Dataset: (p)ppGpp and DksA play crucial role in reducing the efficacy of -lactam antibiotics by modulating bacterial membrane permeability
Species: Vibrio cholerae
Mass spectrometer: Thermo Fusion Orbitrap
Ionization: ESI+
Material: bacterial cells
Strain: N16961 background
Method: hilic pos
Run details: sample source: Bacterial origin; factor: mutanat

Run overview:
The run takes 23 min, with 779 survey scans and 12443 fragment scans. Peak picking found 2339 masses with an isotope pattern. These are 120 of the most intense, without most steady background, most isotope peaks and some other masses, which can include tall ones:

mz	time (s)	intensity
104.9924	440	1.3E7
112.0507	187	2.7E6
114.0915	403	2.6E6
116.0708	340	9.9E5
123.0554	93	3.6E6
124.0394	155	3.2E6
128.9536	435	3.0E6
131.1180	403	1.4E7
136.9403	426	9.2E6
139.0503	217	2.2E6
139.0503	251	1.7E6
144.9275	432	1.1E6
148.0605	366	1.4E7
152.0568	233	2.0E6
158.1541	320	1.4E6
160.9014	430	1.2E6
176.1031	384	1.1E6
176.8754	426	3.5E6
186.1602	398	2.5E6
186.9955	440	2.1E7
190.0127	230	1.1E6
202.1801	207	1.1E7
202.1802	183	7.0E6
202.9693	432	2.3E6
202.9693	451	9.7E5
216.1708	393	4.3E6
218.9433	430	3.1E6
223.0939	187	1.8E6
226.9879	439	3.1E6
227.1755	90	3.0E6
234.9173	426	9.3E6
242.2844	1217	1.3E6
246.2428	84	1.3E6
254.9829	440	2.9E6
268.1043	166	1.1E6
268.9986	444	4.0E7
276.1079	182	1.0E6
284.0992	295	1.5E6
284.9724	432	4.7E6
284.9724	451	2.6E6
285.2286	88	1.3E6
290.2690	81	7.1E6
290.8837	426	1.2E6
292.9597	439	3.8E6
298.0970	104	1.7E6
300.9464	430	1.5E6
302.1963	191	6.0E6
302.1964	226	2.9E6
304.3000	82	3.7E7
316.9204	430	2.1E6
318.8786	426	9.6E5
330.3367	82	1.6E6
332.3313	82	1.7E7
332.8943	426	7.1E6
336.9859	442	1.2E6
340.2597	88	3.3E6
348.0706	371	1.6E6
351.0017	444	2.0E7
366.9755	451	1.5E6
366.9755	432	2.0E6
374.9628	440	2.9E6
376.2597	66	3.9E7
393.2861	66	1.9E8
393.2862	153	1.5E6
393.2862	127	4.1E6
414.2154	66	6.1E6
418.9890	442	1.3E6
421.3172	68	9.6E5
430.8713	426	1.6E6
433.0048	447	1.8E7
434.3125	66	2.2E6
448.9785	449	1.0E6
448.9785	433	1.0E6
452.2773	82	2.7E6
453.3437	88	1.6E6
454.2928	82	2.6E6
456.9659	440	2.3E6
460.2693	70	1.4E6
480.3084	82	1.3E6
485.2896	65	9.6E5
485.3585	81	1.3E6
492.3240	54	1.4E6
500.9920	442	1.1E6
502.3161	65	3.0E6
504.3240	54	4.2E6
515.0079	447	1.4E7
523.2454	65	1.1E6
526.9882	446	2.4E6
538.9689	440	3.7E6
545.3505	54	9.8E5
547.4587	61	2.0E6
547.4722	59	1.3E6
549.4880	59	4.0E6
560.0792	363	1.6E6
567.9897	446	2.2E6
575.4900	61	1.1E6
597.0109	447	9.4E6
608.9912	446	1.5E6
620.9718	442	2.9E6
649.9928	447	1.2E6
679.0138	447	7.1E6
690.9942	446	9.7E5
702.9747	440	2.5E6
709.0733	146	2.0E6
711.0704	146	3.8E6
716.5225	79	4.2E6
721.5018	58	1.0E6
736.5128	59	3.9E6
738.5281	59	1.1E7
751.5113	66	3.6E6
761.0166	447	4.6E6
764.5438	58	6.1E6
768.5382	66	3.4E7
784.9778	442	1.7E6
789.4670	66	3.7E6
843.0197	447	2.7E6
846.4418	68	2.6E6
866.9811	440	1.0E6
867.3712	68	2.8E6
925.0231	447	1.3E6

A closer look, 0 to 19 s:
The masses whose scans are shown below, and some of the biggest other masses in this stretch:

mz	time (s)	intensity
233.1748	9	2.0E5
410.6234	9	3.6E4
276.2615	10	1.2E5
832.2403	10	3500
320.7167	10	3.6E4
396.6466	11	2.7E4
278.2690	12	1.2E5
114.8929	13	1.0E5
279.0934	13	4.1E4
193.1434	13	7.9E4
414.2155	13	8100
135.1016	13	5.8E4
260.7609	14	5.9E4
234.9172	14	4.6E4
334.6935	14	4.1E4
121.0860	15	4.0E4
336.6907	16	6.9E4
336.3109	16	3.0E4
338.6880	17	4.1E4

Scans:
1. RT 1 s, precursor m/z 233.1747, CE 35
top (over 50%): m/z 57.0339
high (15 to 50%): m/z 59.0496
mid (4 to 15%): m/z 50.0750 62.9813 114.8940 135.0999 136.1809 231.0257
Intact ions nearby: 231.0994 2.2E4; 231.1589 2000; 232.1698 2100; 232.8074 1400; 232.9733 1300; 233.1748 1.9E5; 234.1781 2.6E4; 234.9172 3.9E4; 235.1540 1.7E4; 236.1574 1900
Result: C12H25O4+; most likely C12H24O4 as [M+H]+. No structure assigned.
Fragment ions: 59.0496 = C3H7O+ | 57.0339 = C3H5O+

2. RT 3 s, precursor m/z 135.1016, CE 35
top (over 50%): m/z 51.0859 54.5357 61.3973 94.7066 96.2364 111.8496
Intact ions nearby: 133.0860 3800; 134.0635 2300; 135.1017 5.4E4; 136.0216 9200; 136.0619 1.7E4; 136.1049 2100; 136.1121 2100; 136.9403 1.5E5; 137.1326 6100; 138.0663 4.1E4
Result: The ion is C6H15O3+. This scan alone may not settle the call. Some main peaks are unassigned, so the spectrum may be mixed.

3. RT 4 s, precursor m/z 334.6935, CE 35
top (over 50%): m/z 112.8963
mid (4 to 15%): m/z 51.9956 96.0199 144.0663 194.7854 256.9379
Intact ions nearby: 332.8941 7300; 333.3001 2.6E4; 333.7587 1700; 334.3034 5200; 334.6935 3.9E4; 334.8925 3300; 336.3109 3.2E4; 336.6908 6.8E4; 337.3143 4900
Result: Likely inorganic or metal-containing ion.

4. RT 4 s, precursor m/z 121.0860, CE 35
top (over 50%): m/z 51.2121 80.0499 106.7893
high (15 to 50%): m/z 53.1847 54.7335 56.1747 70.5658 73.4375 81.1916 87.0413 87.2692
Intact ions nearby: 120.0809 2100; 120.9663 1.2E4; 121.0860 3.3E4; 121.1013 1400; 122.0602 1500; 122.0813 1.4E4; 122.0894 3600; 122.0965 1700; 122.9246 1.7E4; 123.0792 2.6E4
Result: Ion formula probably C5H13O3+. This scan alone may not settle the call. Some main peaks are unassigned, so the spectrum may be mixed.

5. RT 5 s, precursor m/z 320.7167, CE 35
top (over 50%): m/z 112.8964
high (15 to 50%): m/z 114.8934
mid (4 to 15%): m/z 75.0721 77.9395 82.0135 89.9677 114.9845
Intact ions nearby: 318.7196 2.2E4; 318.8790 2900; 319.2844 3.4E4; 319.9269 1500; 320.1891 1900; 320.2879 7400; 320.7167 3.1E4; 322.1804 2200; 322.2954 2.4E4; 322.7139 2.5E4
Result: Likely inorganic or metal-containing ion.

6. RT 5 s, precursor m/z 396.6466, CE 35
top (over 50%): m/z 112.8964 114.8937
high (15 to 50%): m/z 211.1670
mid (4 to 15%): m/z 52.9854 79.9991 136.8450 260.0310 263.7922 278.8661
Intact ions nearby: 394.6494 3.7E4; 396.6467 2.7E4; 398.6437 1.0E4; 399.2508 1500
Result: Likely inorganic or metal-containing ion. This scan alone may not settle the call.

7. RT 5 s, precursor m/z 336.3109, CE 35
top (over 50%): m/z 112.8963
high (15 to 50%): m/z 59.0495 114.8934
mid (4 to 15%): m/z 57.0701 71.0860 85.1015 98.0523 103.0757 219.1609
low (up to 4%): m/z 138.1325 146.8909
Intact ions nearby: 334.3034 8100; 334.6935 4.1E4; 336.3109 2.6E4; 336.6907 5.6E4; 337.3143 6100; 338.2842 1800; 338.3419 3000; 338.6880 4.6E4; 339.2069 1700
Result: Ion formula probably C18H42NO4+. Some main peaks are unassigned, so the spectrum may be mixed. The spectrum may be mixed.

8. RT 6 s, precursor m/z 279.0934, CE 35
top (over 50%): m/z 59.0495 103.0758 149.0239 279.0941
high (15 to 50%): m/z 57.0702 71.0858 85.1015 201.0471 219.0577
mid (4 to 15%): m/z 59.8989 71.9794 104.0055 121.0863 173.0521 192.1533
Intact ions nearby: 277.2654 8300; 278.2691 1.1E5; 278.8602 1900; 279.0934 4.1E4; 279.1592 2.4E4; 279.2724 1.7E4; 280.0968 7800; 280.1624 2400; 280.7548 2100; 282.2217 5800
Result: Ion formula probably C18H16OP+. The spectrum may be mixed.

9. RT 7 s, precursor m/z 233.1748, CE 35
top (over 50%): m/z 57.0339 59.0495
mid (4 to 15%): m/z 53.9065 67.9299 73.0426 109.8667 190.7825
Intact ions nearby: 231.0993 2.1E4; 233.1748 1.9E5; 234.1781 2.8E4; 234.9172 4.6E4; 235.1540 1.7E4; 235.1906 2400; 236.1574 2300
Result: Ion formula probably C12H25O4+.
Possible structures (probability): Tetrapropylene glycol, CC(O)COC(C)COC(C)COC(C)CO as [M+H-H2O]+ (0.12) | 3-[3-(3-prop-2-enoxypropoxy)propoxy]propan-1-ol, C=CCOCCCOCCCOCCCO as [M+H]+ (0.04) | not listed (0.84)
Fragment ions: 59.0495 = C3H7O+ | 57.0339 = C3H5O+

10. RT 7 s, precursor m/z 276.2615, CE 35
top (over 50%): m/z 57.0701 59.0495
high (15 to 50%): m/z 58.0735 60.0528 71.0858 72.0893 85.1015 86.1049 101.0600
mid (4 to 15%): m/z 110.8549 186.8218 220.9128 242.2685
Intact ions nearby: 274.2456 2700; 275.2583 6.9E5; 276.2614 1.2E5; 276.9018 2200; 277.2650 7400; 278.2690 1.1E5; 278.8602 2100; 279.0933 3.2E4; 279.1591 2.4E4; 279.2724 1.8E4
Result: C16H35O3+; most likely C16H34O3 as [M+H]+. No structure assigned. What was isolated is the M+1 isotope of that ion.

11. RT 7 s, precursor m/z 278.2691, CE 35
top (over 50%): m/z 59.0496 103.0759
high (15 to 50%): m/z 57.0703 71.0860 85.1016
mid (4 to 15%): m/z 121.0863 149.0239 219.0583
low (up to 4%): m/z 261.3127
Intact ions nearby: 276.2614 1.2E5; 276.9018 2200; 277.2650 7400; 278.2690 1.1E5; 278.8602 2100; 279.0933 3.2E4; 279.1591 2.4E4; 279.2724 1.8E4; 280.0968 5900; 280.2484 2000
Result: Tentatively 1-[2-(2-methoxyethoxy)ethoxy]decane, CCCCCCCCCCOCCOCCOC or a related isomer (C15H32O3, [M+NH4]+).
Fragment ions: 121.0863 = C5H13O3+ | 103.0759 = C5H11O2+ | 85.1016 = C6H13+ | 71.0860 = C5H11+ | 59.0496 = C3H7O+ | 57.0703 = C4H9+

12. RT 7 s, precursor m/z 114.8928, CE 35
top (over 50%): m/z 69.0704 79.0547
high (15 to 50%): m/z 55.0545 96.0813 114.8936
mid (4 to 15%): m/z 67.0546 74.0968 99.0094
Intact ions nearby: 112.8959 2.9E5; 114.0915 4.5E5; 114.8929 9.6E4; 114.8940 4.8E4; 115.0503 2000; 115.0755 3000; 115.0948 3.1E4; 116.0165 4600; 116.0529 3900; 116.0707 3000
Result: No annotation.

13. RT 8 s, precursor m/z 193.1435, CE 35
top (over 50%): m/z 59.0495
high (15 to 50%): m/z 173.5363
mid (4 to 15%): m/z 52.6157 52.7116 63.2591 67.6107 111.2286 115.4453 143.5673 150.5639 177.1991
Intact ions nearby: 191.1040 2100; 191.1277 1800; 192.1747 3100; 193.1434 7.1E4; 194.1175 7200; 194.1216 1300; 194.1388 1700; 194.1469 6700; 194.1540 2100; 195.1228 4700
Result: The ion is C9H21O4+. This scan alone may not settle the call.
Fragment ions: 59.0495 = C3H7O+

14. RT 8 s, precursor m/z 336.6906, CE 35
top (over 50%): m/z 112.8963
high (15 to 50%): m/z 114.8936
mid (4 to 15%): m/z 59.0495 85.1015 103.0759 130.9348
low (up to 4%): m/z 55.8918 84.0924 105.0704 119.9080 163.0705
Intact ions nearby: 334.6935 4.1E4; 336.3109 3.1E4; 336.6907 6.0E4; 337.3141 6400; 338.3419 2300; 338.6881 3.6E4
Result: Likely inorganic or metal-containing ion.

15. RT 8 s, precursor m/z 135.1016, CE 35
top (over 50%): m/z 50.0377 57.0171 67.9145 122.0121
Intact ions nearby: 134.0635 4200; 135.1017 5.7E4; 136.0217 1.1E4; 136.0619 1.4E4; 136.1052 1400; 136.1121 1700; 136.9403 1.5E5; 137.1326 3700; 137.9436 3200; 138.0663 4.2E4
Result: Ion formula probably C6H15O3+. Some main peaks are unassigned, so the spectrum may be mixed.

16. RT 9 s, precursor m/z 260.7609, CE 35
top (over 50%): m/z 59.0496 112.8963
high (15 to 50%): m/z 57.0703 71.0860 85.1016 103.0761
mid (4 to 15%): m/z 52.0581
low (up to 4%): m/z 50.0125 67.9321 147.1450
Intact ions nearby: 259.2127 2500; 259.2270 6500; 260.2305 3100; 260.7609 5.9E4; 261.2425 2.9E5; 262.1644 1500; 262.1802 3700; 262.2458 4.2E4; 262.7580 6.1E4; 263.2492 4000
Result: Unassigned. The spectrum may be mixed.

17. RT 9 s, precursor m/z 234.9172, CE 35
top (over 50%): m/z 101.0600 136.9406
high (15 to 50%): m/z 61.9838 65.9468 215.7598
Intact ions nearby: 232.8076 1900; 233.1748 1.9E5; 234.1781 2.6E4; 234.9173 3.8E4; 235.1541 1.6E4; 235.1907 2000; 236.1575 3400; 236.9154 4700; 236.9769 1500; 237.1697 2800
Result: Likely inorganic or metal-containing ion. The spectrum may be mixed.

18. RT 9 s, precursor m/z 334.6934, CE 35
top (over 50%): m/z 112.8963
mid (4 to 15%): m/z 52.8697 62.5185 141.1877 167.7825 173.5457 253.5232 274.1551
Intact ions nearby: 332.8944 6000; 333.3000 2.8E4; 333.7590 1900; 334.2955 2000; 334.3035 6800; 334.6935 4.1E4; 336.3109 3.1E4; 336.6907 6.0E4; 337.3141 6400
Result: Likely inorganic or metal-containing ion. This scan alone may not settle the call.

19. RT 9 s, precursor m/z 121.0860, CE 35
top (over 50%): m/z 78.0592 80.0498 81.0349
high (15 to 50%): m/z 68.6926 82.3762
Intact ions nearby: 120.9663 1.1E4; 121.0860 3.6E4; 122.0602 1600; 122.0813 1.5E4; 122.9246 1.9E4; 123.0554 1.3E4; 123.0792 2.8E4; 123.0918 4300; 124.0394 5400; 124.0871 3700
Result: Ion formula probably C5H13O3+. Some main peaks are unassigned, so the spectrum may be mixed.

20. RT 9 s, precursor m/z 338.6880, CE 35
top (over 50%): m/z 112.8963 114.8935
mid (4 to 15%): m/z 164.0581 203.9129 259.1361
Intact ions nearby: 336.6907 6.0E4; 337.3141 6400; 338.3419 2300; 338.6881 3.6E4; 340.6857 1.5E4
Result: Likely inorganic or metal-containing ion.

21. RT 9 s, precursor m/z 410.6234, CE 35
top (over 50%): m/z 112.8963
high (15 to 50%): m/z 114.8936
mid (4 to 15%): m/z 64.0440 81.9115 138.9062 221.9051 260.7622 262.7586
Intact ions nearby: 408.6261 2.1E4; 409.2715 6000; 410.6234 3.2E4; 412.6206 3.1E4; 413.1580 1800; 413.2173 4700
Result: Likely inorganic or metal-containing ion. This scan alone may not settle the call.

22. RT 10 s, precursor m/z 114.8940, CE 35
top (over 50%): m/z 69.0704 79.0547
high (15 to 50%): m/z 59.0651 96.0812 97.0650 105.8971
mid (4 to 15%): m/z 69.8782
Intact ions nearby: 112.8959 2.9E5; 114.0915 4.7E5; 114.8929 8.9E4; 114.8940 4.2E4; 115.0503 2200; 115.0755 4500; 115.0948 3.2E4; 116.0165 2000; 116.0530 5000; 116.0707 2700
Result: Unassigned.

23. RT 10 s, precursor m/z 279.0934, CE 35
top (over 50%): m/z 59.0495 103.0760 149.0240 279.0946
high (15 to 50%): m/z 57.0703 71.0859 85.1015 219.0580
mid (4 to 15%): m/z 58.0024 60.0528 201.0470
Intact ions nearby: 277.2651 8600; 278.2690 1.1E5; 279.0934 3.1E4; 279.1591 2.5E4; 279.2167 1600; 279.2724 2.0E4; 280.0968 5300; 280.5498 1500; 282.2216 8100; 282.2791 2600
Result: Ion formula probably C18H16OP+. The spectrum may be mixed.

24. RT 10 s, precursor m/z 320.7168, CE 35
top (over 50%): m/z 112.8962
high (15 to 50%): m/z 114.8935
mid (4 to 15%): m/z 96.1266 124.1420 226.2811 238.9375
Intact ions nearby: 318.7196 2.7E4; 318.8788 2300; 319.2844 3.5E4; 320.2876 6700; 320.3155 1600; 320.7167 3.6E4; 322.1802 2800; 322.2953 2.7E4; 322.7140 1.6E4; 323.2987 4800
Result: Likely inorganic or metal-containing ion.

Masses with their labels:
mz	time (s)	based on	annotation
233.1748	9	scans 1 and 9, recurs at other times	probably C12H24O4 [M+H]+ (perhaps background, or a peak's tail)
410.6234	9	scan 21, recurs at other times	probably an inorganic or metal-containing ion (perhaps background, or a peak's tail)
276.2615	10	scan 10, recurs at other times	perhaps an isotope peak of C16H35O3+ (perhaps background, or a peak's tail)
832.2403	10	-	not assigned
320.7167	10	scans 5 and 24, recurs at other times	probably an inorganic or metal-containing ion (perhaps background, or a peak's tail)
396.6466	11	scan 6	probably an inorganic or metal-containing ion
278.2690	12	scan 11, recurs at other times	tentatively 1-[2-(2-methoxyethoxy)ethoxy]decane or an isomer, C15H32O3 [M+NH4]+, usually a lab contaminant (perhaps background, or a peak's tail)
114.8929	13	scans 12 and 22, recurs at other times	not assigned (perhaps background, or a peak's tail)
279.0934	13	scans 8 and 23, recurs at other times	tentatively C18H16OP+ (the spectrum may be mixed) (perhaps background, or a peak's tail)
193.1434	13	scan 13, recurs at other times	probably C9H21O4+ (perhaps background, or a peak's tail)
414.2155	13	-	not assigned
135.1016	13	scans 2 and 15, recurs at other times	probably C6H15O3+ (the spectrum may be mixed) (perhaps background, or a peak's tail)
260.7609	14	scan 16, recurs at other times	not assigned (perhaps background, or a peak's tail)
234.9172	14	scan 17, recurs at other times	probably an inorganic or metal-containing ion (perhaps background, or a peak's tail)
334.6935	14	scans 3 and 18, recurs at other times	probably an inorganic or metal-containing ion (perhaps background, or a peak's tail)
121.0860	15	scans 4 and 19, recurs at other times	tentatively C5H13O3+ (the spectrum may be mixed) (perhaps background, or a peak's tail)
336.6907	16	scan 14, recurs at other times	probably an inorganic or metal-containing ion (perhaps background, or a peak's tail)
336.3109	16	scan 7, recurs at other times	tentatively C18H42NO4+ (the spectrum may be mixed) (perhaps background, or a peak's tail)
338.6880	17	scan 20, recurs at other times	probably an inorganic or metal-containing ion (perhaps background, or a peak's tail)